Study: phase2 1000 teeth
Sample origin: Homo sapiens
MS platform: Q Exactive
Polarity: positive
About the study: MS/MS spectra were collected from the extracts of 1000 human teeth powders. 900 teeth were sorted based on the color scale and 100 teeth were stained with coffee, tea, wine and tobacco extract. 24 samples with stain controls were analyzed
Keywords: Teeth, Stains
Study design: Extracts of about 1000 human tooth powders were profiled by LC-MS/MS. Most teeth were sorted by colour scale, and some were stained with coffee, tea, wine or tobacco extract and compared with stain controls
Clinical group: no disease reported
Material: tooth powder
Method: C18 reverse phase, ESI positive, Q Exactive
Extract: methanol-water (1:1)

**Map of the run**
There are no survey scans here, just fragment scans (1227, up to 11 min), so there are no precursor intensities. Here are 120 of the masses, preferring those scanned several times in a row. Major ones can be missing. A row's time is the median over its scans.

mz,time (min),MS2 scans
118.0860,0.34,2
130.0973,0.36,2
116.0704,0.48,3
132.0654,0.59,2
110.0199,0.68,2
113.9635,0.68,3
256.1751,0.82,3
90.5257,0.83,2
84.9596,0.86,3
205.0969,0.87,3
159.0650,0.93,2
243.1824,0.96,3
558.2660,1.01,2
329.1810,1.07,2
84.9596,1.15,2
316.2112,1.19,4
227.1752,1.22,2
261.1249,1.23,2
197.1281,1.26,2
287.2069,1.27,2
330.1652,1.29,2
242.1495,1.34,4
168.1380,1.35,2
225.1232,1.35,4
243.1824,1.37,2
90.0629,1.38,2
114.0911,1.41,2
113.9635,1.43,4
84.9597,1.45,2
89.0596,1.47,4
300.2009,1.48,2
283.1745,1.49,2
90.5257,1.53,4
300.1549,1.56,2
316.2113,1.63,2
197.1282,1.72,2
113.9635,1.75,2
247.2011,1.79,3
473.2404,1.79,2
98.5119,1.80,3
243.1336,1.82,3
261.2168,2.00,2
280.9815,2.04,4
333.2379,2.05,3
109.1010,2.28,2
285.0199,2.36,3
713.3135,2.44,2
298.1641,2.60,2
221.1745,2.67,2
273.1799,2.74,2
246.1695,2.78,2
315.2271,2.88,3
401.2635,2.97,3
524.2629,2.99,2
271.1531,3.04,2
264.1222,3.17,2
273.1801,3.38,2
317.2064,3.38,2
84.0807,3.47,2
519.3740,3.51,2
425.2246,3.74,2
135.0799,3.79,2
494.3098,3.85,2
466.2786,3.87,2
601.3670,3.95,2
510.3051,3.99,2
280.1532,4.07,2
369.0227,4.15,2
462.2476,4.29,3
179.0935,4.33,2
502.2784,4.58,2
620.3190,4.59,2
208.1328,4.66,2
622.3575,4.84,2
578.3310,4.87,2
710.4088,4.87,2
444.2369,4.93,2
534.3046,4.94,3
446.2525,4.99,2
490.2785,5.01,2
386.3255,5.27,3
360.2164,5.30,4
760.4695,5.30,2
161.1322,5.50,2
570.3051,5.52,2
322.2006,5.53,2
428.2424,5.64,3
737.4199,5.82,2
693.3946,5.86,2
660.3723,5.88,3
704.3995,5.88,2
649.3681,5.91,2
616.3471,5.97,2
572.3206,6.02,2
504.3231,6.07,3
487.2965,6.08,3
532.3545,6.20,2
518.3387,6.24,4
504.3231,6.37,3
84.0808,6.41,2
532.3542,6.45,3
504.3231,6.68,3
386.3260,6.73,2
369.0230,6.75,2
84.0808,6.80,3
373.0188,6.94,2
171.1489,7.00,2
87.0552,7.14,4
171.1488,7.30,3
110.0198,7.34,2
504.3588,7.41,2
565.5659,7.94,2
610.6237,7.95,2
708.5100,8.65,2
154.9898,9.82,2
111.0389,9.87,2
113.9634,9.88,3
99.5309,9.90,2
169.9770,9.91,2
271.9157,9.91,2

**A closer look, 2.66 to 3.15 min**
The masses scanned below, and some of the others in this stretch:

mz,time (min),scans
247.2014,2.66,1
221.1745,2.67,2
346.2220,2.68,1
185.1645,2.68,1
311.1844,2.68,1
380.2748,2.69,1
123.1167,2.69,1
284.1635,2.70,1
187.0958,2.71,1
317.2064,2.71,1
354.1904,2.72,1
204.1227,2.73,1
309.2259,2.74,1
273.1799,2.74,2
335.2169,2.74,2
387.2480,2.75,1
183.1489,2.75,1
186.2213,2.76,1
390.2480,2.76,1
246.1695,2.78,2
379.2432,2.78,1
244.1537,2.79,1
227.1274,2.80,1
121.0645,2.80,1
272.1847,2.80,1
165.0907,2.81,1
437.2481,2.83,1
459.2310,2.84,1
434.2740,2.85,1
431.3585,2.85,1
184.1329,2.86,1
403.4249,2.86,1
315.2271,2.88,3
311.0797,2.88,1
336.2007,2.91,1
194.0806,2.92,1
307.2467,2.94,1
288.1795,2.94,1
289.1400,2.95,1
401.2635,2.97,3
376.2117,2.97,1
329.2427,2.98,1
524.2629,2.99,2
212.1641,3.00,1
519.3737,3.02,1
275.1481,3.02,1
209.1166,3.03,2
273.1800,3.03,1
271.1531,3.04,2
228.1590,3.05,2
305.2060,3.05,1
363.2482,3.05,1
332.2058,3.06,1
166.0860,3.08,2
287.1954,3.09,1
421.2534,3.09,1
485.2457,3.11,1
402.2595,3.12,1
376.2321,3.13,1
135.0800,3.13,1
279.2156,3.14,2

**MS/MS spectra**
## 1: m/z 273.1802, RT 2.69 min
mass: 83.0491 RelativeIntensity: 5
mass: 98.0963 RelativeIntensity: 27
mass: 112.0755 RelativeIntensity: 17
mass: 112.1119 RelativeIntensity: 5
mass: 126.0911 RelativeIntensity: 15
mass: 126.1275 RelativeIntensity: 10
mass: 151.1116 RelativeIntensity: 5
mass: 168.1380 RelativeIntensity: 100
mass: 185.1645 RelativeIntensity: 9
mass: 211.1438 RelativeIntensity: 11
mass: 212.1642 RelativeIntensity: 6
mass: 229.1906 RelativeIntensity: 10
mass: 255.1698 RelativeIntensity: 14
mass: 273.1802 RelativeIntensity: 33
Ion formula C13H25N2O4+; adduct and structure open. Confidence 1.00.
Peaks: 83.0491 C5H7O+; 98.0963 C6H12N+; 112.0755 C6H10NO+; 112.1119 C7H14N+; 126.0911 C7H12NO+; 126.1275 C8H16N+; 151.1116 C10H15O+; 168.1380 C10H18NO+; 185.1645 C10H21N2O+ loss of C3H4O3; 211.1438 C11H19N2O2+ loss of C2H6O2; 212.1642 C12H22NO2+ loss of CH3NO2; 229.1906 C12H25N2O2+ loss of CO2; 255.1698 C13H23N2O3+ loss of H2O; 273.1802 C13H25N2O4+ (precursor)

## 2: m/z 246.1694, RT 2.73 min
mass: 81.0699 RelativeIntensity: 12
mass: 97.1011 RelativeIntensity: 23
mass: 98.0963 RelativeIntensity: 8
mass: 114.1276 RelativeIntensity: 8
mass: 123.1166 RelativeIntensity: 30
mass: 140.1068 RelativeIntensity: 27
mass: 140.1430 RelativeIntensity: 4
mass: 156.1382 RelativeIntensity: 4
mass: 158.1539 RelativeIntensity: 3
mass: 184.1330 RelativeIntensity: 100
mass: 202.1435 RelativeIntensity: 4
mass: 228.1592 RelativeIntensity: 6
Ion formula C12H24NO4+; adduct and structure open. Confidence 1.00.
Peaks: 81.0699 C6H9+; 97.1011 C7H13+; 98.0963 C6H12N+; 114.1276 C7H16N+; 123.1166 C9H15+; 140.1068 C8H14NO+; 140.1430 C9H18N+; 184.1330 C10H18NO2+ loss of C2H6O2; 202.1435 C10H20NO3+ loss of C2H4O; 228.1592 C12H22NO3+ loss of H2O

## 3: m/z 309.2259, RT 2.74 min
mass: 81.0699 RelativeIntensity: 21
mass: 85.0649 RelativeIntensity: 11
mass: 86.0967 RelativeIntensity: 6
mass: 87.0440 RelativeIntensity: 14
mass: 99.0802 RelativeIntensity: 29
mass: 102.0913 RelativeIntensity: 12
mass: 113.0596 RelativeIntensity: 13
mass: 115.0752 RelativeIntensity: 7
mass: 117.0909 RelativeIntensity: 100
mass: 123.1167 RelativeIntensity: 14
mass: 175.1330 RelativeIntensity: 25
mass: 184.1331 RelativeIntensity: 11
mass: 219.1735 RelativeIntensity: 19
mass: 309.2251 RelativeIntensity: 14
Best ion formula, uncertain: C15H33O6+. A better scan would help confirm this. Confidence 0.75.
Candidates for C15H32O6 [M+H]+, with the chance of each: 0.12 PPG (5), CC(O)COC(C)COC(C)COC(C)COC(C)CO; 0.88 something else
Peaks: 81.0699 C6H9+; 85.0649 C5H9O+; 87.0440 C4H7O2+; 99.0802 C6H11O+; 113.0596 C6H9O2+; 115.0752 C6H11O2+; 117.0909 C6H13O2+; 123.1167 C9H15+; 175.1330 C9H19O3+; 219.1735 C15H23O+; 309.2251 C15H33O6+ (precursor)

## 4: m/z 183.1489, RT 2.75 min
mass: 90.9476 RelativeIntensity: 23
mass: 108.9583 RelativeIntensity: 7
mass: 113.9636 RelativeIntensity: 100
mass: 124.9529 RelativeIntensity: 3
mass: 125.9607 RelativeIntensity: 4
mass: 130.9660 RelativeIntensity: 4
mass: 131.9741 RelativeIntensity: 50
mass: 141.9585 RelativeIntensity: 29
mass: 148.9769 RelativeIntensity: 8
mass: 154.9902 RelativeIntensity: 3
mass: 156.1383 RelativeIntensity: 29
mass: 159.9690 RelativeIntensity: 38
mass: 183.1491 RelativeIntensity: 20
Best ion formula, uncertain: C10H19N2O+. A better scan would help confirm this. Some main peaks are unassigned, so the spectrum may be mixed.

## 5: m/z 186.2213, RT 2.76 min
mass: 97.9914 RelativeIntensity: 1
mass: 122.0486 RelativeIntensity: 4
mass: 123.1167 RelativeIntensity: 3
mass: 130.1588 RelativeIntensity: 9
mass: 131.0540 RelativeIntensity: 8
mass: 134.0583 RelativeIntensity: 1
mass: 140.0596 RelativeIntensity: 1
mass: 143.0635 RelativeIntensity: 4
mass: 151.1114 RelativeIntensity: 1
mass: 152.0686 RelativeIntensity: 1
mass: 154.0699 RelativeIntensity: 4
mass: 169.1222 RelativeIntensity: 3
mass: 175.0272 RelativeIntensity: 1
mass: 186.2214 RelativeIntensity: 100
Ion formula C12H28N+; adduct and structure open.

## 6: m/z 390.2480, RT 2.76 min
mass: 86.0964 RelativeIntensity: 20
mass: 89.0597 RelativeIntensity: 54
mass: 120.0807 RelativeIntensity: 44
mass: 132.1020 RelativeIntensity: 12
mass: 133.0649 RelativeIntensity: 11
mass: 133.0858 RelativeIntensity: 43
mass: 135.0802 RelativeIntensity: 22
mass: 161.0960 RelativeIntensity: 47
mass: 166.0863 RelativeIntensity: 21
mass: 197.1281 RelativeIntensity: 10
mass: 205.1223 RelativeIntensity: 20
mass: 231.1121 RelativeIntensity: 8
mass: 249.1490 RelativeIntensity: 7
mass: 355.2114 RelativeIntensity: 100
Best ion formula, uncertain: C19H36NO7+. This spectrum alone may not be enough to confirm it. Confidence 0.56.
Peaks: 86.0964 C5H12N+; 89.0597 C4H9O2+; 120.0807 C8H10N+; 132.1020 C6H14NO2+; 133.0649 C9H9O+; 133.0858 C6H13O3+; 135.0802 C9H11O+; 161.0960 C11H13O+; 166.0863 C9H12NO2+; 205.1223 C13H17O2+; 355.2114 C19H31O6+ loss of H2O + NH3

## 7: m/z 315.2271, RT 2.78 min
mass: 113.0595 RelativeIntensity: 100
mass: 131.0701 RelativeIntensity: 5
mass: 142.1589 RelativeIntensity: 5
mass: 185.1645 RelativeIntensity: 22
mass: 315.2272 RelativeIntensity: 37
Likely formula C16H30N2O4 ([M+H]+, ion C16H31N2O4+). Confidence 0.95.
Peaks: 113.0595 C6H9O2+; 131.0701 C6H11O3+; 142.1589 C9H20N+; 185.1645 C10H21N2O+; 315.2272 C16H31N2O4+ (precursor)

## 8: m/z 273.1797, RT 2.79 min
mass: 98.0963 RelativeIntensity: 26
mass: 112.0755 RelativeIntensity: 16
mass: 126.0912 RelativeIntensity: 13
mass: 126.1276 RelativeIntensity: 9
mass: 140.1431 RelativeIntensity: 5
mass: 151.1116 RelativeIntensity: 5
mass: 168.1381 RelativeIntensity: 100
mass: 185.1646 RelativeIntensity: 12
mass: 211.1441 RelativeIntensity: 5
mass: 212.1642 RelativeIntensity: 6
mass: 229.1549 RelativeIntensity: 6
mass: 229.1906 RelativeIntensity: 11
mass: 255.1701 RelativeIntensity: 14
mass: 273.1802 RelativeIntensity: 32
Ion formula C13H25N2O4+; adduct and structure open. Confidence 1.00.
Peaks: 98.0963 C6H12N+; 112.0755 C6H10NO+; 126.0912 C7H12NO+; 126.1276 C8H16N+; 140.1431 C9H18N+; 151.1116 C10H15O+; 168.1381 C10H18NO+; 185.1646 C10H21N2O+ loss of C3H4O3; 211.1441 C11H19N2O2+ loss of C2H6O2; 212.1642 C12H22NO2+ loss of CH3NO2; 229.1549 C11H21N2O3+ loss of C2H4O; 229.1906 C12H25N2O2+ loss of CO2; 255.1701 C13H23N2O3+ loss of H2O; 273.1802 C13H25N2O4+ (precursor)

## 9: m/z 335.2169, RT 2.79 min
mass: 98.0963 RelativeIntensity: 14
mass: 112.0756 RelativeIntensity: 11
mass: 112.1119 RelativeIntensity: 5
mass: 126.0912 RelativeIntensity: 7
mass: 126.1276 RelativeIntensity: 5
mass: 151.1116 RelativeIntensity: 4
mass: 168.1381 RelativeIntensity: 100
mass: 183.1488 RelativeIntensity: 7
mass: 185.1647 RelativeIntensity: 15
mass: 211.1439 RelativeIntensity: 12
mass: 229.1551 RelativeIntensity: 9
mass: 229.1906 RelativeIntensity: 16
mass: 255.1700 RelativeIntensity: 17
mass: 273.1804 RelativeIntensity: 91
Likely formula C15H30N2O6 ([M+H]+, ion C15H31N2O6+). Confidence 1.00. Likely class: Carboxylic acids and derivatives.
Candidates for C15H30N2O6 [M+H]+, with the chance of each: 0.19 CC(CCNC(=O)OCCO)CC(C)(C)CNC(=O)OCCO; 0.11 CC(CNC(=O)OCCO)CC(C)(C)CCNC(=O)OCCO; 0.04 O=C(NCCCCCCCCCNC(=O)OCCO)OCCO (in silico); 0.66 something else
Peaks: 98.0963 C6H12N+; 112.0756 C6H10NO+; 112.1119 C7H14N+; 126.0912 C7H12NO+; 126.1276 C8H16N+; 151.1116 C10H15O+; 168.1381 C10H18NO+; 183.1488 C10H19N2O+; 185.1647 C10H21N2O+; 229.1551 C11H21N2O3+; 229.1906 C12H25N2O2+; 255.1700 C13H23N2O3+; 273.1804 C13H25N2O4+ loss of C2H6O2

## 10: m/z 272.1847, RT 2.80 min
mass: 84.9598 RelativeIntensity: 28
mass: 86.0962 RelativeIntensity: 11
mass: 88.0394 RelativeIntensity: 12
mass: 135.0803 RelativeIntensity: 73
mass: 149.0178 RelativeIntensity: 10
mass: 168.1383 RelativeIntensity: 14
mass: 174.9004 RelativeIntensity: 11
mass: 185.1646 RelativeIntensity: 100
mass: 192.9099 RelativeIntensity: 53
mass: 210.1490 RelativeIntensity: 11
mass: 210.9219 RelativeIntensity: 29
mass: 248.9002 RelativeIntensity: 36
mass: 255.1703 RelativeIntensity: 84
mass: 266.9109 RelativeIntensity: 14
Ion formula C14H26NO4+; adduct and structure open. A better scan would help confirm this.

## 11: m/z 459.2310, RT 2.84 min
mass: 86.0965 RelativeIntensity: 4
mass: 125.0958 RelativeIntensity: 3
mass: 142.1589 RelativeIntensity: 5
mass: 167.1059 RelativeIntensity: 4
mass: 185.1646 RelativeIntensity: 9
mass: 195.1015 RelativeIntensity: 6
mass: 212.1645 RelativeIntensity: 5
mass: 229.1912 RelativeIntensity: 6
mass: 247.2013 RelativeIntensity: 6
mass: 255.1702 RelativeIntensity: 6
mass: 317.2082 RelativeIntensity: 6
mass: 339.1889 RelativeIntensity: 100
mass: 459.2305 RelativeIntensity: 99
Likely formula C19H36N2O9 ([M+Na]+, ion C19H36N2NaO9+). Another ion of the same compound would help confirm this. Confidence 0.87.
Peaks: 142.1589 C9H20N+; 185.1646 C10H21N2O+; 195.1015 C11H15O3+; 212.1645 C12H22NO2+; 229.1912 C12H25N2O2+; 247.2013 C12H27N2O3+; 255.1702 C13H23N2O3+; 317.2082 C18H30NaO3+; 339.1889 C15H28N2NaO5+; 459.2305 C19H36N2NaO9+ (precursor)

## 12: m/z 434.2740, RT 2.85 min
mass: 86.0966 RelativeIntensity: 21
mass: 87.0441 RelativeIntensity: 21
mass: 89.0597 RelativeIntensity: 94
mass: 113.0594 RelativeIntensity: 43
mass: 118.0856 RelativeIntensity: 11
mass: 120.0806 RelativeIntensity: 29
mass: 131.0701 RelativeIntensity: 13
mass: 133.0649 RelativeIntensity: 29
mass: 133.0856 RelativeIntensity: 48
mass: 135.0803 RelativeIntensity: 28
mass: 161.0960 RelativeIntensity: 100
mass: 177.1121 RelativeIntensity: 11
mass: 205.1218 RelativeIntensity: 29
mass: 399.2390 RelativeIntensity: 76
Ion formula C21H40NO8+; adduct and structure open. A better scan would help confirm this. Confidence 0.92.
Peaks: 87.0441 C4H7O2+; 89.0597 C4H9O2+; 113.0594 C6H9O2+; 131.0701 C6H11O3+; 133.0649 C9H9O+; 133.0856 C6H13O3+; 135.0803 C9H11O+; 161.0960 C11H13O+; 177.1121 C8H17O4+; 205.1218 C13H17O2+

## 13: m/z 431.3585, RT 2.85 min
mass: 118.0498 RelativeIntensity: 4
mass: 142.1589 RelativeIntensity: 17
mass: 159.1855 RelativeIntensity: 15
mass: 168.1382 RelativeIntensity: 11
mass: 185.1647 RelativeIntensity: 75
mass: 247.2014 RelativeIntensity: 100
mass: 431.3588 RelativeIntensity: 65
Fragments with one fitting formula: 168.1382 C10H18NO+, 159.1855 C9H23N2+, 142.1589 C9H20N+. Candidate ion formulas, none certain: C22H47N4O4+, score 0.26.

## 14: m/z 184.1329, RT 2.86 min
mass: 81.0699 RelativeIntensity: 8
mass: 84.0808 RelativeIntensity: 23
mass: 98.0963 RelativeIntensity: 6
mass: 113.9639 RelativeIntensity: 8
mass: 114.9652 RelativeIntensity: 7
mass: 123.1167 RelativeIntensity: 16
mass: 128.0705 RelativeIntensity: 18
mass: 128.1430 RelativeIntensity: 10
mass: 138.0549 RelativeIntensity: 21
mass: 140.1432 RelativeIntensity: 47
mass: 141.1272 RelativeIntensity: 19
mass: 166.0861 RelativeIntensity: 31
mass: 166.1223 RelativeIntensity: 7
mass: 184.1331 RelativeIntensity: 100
Likely formula C10H17NO2 ([M+H]+, ion C10H18NO2+). Confidence 0.81.
Peaks: 81.0699 C6H9+; 84.0808 C5H10N+; 98.0963 C6H12N+ loss of C4H6O2; 123.1167 C9H15+ loss of CH3NO2; 128.0705 C6H10NO2+ loss of C4H8; 128.1430 C8H18N+ loss of C2O2; 140.1432 C9H18N+ loss of CO2; 141.1272 C9H17O+ loss of HNCO; 166.1223 C10H16NO+ loss of H2O; 184.1331 C10H18NO2+ (precursor)

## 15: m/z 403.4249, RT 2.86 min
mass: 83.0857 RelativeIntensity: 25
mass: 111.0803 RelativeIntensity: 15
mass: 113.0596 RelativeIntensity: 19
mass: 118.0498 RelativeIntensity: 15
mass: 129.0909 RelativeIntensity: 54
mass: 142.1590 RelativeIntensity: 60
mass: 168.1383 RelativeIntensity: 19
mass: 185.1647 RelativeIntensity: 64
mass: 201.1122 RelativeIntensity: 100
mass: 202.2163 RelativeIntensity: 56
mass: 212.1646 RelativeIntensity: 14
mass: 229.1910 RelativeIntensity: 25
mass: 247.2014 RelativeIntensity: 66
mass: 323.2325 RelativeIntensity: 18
The ion at 202.2163 would be the monomer if this is a proton-bound dimer. Fragments with one fitting formula: 168.1383 C10H18NO+, 142.1590 C9H20N+, 129.0909 C7H13O2+, 118.0498 C4H8NO3+, 113.0596 C6H9O2+, 111.0803 C7H11O+, 83.0857 C6H11+.

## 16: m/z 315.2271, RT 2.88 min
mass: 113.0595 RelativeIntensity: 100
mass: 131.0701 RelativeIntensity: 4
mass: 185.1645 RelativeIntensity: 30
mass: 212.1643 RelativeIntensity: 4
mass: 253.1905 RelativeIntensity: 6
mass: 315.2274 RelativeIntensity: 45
Likely formula C16H30N2O4 ([M+H]+, ion C16H31N2O4+). Confidence 0.95.
Peaks: 113.0595 C6H9O2+; 185.1645 C10H21N2O+; 212.1643 C12H22NO2+; 253.1905 C14H25N2O2+ loss of C2H6O2; 315.2274 C16H31N2O4+ (precursor)

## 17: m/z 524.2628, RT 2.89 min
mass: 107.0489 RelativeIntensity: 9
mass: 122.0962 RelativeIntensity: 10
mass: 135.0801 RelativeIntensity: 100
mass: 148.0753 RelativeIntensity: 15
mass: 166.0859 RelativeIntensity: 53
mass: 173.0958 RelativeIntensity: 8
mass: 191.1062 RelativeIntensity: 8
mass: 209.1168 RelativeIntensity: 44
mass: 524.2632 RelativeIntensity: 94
Level 4: C30H38NO7+.
Peaks: 107.0489 C7H7O+; 122.0962 C8H12N+; 135.0801 C9H11O+; 148.0753 C9H10NO+; 166.0859 C9H12NO2+; 173.0958 C12H13O+; 191.1062 C12H15O2+; 209.1168 C12H17O3+; 524.2632 C30H38NO7+ (precursor)

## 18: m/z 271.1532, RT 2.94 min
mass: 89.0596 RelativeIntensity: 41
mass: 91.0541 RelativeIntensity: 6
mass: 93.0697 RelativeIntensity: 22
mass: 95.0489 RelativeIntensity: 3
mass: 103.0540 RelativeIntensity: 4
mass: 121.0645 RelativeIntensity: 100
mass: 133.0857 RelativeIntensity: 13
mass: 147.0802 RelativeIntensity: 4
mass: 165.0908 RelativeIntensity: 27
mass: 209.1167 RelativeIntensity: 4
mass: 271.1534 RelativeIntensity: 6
Ion formula C14H23O5+; adduct and structure open. Confidence 1.00.
Peaks: 89.0596 C4H9O2+; 91.0541 C7H7+; 93.0697 C7H9+; 121.0645 C8H9O+; 133.0857 C6H13O3+; 147.0802 C10H11O+; 165.0908 C10H13O2+; 271.1534 C14H23O5+ (precursor)

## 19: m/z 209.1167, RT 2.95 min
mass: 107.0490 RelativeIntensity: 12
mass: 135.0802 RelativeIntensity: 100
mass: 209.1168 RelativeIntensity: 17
Ion formula C12H17O3+; adduct and structure open. Confidence 0.99.
Peaks: 107.0490 C7H7O+; 135.0802 C9H11O+ loss of C3H6O2; 209.1168 C12H17O3+ (precursor)

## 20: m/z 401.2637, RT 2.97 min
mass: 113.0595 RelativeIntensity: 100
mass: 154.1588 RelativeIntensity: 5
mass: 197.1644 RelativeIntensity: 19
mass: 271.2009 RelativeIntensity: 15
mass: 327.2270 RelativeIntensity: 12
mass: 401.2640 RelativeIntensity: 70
Likely formula C20H36N2O6 ([M+H]+, ion C20H37N2O6+). Confidence 0.98. Likely class: Carboxylic acids and derivatives.
Peaks: 113.0595 C6H9O2+; 154.1588 C10H20N+; 197.1644 C11H21N2O+; 271.2009 C14H27N2O3+; 327.2270 C17H31N2O4+ loss of C3H6O2; 401.2640 C20H37N2O6+ (precursor)

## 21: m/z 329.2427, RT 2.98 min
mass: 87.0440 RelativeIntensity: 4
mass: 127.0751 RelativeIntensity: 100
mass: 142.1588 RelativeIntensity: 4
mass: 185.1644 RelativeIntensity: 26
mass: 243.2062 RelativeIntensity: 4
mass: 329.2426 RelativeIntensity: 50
Best ion formula, uncertain: C17H33N2O4+. Confidence 0.85.
Peaks: 87.0440 C4H7O2+; 127.0751 C7H11O2+; 142.1588 C9H20N+; 185.1644 C10H21N2O+; 243.2062 C13H27N2O2+ loss of C4H6O2; 329.2426 C17H33N2O4+ (precursor)

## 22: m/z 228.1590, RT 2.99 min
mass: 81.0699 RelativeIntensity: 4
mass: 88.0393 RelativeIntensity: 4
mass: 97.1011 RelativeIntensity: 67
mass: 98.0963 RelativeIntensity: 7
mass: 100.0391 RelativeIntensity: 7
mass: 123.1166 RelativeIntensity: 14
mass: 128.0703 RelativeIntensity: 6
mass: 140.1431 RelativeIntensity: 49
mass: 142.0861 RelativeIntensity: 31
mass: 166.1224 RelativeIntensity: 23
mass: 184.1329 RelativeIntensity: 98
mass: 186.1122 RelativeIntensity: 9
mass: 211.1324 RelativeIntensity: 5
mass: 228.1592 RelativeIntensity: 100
Ion formula C12H22NO3+; adduct and structure open. Confidence 1.00.
Peaks: 97.1011 C7H13+; 98.0963 C6H12N+; 100.0391 C4H6NO2+; 123.1166 C9H15+; 128.0703 C6H10NO2+; 140.1431 C9H18N+ loss of C3H4O3; 142.0861 C7H12NO2+ loss of C5H10O; 166.1224 C10H16NO+ loss of C2H6O2; 184.1329 C10H18NO2+ loss of C2H4O; 186.1122 C9H16NO3+ loss of C3H6; 211.1324 C12H19O3+ loss of NH3; 228.1592 C12H22NO3+ (precursor)

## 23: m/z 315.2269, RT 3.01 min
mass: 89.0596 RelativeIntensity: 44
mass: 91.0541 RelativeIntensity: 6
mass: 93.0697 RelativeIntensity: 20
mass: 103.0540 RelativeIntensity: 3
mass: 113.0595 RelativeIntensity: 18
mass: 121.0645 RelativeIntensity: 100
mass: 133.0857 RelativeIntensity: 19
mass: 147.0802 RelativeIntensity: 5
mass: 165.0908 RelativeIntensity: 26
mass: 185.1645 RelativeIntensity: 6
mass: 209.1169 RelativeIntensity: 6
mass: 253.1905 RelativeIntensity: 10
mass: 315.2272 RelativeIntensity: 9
Likely formula C16H30N2O4 ([M+H]+, ion C16H31N2O4+). A better scan would help confirm this. Confidence 0.83.
Peaks: 91.0541 C7H7+; 93.0697 C7H9+; 113.0595 C6H9O2+; 121.0645 C8H9O+; 147.0802 C10H11O+; 165.0908 C10H13O2+; 185.1645 C10H21N2O+; 253.1905 C14H25N2O2+ loss of C2H6O2; 315.2272 C16H31N2O4+ (precursor)

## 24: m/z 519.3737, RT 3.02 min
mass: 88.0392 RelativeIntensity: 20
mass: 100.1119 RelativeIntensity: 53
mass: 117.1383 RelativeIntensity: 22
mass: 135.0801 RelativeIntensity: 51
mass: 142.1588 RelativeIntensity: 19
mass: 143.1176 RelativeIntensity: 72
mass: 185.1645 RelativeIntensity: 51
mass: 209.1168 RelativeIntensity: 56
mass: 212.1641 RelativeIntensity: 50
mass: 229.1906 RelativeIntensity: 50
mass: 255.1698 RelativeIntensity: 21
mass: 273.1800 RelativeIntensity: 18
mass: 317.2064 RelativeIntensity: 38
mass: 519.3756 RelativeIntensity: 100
Fragments with one fitting formula: 143.1176 C7H15N2O+, 142.1588 C9H20N+, 135.0801 C9H11O+, 117.1383 C6H17N2+, 100.1119 C6H14N+, 88.0392 C3H6NO2+. Candidate ion formulas, none certain: C25H51N4O7+, score 0.24.

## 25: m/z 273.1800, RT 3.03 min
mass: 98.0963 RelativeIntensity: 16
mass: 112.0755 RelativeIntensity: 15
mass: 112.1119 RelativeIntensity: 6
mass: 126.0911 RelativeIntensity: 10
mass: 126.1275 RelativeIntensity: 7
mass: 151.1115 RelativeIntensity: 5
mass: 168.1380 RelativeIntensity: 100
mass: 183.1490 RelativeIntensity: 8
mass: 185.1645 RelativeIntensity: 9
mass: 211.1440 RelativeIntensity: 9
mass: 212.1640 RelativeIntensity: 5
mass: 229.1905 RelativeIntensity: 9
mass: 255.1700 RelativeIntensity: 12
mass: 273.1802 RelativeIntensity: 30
Ion formula C13H25N2O4+; adduct and structure open. Confidence 1.00.
Peaks: 98.0963 C6H12N+; 112.0755 C6H10NO+; 112.1119 C7H14N+; 126.0911 C7H12NO+; 126.1275 C8H16N+; 151.1115 C10H15O+; 168.1380 C10H18NO+; 183.1490 C10H19N2O+ loss of C3H6O3; 185.1645 C10H21N2O+ loss of C3H4O3; 211.1440 C11H19N2O2+ loss of C2H6O2; 212.1640 C12H22NO2+ loss of CH3NO2; 229.1905 C12H25N2O2+ loss of CO2; 255.1700 C13H23N2O3+ loss of H2O; 273.1802 C13H25N2O4+ (precursor)

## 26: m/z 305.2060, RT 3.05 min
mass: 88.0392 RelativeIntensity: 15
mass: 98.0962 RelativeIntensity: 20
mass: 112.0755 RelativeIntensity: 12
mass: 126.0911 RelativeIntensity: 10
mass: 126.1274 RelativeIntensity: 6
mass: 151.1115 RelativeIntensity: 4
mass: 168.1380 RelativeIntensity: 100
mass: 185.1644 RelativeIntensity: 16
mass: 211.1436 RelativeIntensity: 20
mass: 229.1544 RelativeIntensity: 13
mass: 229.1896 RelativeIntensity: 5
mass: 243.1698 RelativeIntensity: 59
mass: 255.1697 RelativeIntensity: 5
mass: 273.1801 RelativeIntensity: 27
Likely formula C14H28N2O5 ([M+H]+, ion C14H29N2O5+). Confidence 0.72. Likely class: Carboxylic acids and derivatives.
Peaks: 88.0392 C3H6NO2+; 98.0962 C6H12N+; 112.0755 C6H10NO+; 126.0911 C7H12NO+; 126.1274 C8H16N+; 168.1380 C10H18NO+; 185.1644 C10H21N2O+; 211.1436 C11H19N2O2+; 229.1544 C11H21N2O3+ loss of C3H8O2; 243.1698 C12H23N2O3+ loss of C2H6O2; 255.1697 C13H23N2O3+; 273.1801 C13H25N2O4+ loss of CH4O

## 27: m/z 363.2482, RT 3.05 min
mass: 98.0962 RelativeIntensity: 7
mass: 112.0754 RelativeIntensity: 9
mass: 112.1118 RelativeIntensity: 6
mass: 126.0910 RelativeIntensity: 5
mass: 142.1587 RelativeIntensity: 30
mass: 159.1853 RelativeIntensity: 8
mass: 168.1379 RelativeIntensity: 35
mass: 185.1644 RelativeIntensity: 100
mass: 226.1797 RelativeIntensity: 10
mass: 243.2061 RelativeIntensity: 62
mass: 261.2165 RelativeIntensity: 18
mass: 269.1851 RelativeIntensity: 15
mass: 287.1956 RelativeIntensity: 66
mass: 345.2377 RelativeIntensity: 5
Likely formula C17H34N2O6 ([M+H]+, ion C17H35N2O6+). Confidence 0.98.
Candidates for C17H34N2O6 [M+H]+, with the chance of each: 0.15 O=C(NCCCCCCCCCNC(=O)OCCCO)OCCCO (in silico); 0.85 something else
Peaks: 98.0962 C6H12N+; 112.0754 C6H10NO+; 112.1118 C7H14N+; 126.0910 C7H12NO+; 142.1587 C9H20N+; 159.1853 C9H23N2+; 168.1379 C10H18NO+; 185.1644 C10H21N2O+; 226.1797 C13H24NO2+; 243.2061 C13H27N2O2+; 261.2165 C13H29N2O3+; 269.1851 C14H25N2O3+; 287.1956 C14H27N2O4+ loss of C3H8O2; 345.2377 C17H33N2O5+ loss of H2O

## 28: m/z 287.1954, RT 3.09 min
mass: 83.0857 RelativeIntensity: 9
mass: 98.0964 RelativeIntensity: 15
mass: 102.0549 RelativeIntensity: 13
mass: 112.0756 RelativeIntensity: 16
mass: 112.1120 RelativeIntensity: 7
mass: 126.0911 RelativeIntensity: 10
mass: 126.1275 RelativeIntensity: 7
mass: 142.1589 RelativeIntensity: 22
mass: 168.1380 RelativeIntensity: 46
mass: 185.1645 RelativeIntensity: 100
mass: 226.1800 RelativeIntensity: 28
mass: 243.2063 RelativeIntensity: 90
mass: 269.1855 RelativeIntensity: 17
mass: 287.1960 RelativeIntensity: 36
Ion formula C14H27N2O4+; adduct and structure open. Confidence 0.99.
Peaks: 83.0857 C6H11+; 98.0964 C6H12N+; 102.0549 C4H8NO2+; 112.0756 C6H10NO+; 112.1120 C7H14N+; 126.0911 C7H12NO+; 126.1275 C8H16N+; 142.1589 C9H20N+; 168.1380 C10H18NO+; 185.1645 C10H21N2O+; 226.1800 C13H24NO2+ loss of CH3NO2; 243.2063 C13H27N2O2+ loss of CO2; 269.1855 C14H25N2O3+ loss of H2O; 287.1960 C14H27N2O4+ (precursor)

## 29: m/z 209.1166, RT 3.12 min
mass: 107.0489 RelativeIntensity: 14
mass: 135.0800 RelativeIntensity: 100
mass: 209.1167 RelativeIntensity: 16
Ion formula C12H17O3+; adduct and structure open. Confidence 0.99.
Peaks: 107.0489 C7H7O+; 135.0800 C9H11O+ loss of C3H6O2; 209.1167 C12H17O3+ (precursor)

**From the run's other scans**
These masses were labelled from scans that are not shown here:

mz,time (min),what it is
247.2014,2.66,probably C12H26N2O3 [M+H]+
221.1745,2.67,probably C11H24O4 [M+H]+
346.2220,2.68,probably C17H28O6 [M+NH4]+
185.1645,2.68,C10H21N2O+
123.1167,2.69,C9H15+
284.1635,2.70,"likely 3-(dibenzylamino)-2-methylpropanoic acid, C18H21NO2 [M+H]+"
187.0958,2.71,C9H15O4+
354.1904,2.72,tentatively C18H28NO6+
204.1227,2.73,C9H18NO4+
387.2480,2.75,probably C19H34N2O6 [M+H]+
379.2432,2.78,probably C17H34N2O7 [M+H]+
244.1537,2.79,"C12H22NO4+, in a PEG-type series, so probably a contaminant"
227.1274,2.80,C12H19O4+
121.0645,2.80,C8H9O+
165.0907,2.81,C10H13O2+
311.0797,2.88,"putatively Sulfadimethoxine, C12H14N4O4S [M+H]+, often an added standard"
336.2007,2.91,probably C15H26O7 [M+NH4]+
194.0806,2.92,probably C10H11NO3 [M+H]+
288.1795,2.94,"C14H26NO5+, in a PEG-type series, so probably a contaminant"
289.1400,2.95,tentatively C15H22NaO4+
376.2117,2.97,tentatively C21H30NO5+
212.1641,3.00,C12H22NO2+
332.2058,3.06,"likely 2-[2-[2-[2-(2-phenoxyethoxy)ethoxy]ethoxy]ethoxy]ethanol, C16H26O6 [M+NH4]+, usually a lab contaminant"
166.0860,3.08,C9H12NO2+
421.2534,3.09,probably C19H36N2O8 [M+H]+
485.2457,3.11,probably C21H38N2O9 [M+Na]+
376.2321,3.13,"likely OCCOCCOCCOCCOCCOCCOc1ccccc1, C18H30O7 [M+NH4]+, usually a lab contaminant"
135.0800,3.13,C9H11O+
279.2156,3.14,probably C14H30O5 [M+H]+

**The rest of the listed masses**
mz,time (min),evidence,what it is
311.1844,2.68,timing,probably [M+H-H2O]+ of the molecule that gives 346.2220 (C17H28O6)
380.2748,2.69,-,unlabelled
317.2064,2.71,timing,probably [M+H-H2O]+ of the molecule that gives 335.2169 (C15H30N2O6)
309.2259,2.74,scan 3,tentatively C15H33O6+
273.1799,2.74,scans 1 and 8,C13H25N2O4+
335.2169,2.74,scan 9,probably C15H30N2O6 [M+H]+
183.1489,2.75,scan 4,tentatively C10H19N2O+ (the spectrum may be mixed)
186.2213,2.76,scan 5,probably C12H28N+
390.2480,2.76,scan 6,tentatively C19H36NO7+
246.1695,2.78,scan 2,C12H24NO4+
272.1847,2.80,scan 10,probably C14H26NO4+
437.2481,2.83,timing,probably [M+H]+ of the molecule that gives 459.2310 (C19H36N2O9)
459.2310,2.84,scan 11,probably C19H36N2O9 [M+Na]+
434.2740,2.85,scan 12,probably C21H40NO8+
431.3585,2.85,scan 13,unlabelled
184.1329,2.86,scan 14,probably C10H17NO2 [M+H]+
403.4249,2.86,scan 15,unlabelled
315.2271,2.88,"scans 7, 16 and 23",probably C16H30N2O4 [M+H]+
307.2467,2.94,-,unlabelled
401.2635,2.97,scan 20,probably C20H36N2O6 [M+H]+
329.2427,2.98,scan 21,tentatively C17H33N2O4+
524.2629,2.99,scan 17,C30H38NO7+
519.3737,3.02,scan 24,unlabelled
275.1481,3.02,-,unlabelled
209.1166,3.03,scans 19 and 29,C12H17O3+
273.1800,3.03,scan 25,C13H25N2O4+
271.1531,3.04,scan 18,C14H23O5+
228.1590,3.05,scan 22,C12H22NO3+
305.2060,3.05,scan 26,probably C14H28N2O5 [M+H]+
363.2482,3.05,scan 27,probably C17H34N2O6 [M+H]+
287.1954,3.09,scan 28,C14H27N2O4+
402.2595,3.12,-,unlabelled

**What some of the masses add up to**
- At 2.68 min, 2 masses probably come from one molecule, C17H28O6: 346.2220 [M+NH4]+ and 311.1844 [M+H-H2O]+.
- At 2.74 min, 2 masses probably come from one molecule, C15H30N2O6: 335.2169 [M+H]+ and 317.2064 [M+H-H2O]+.
- At 2.84 min, 2 masses probably come from one molecule, C19H36N2O9: 459.2310 [M+Na]+ and 437.2481 [M+H]+.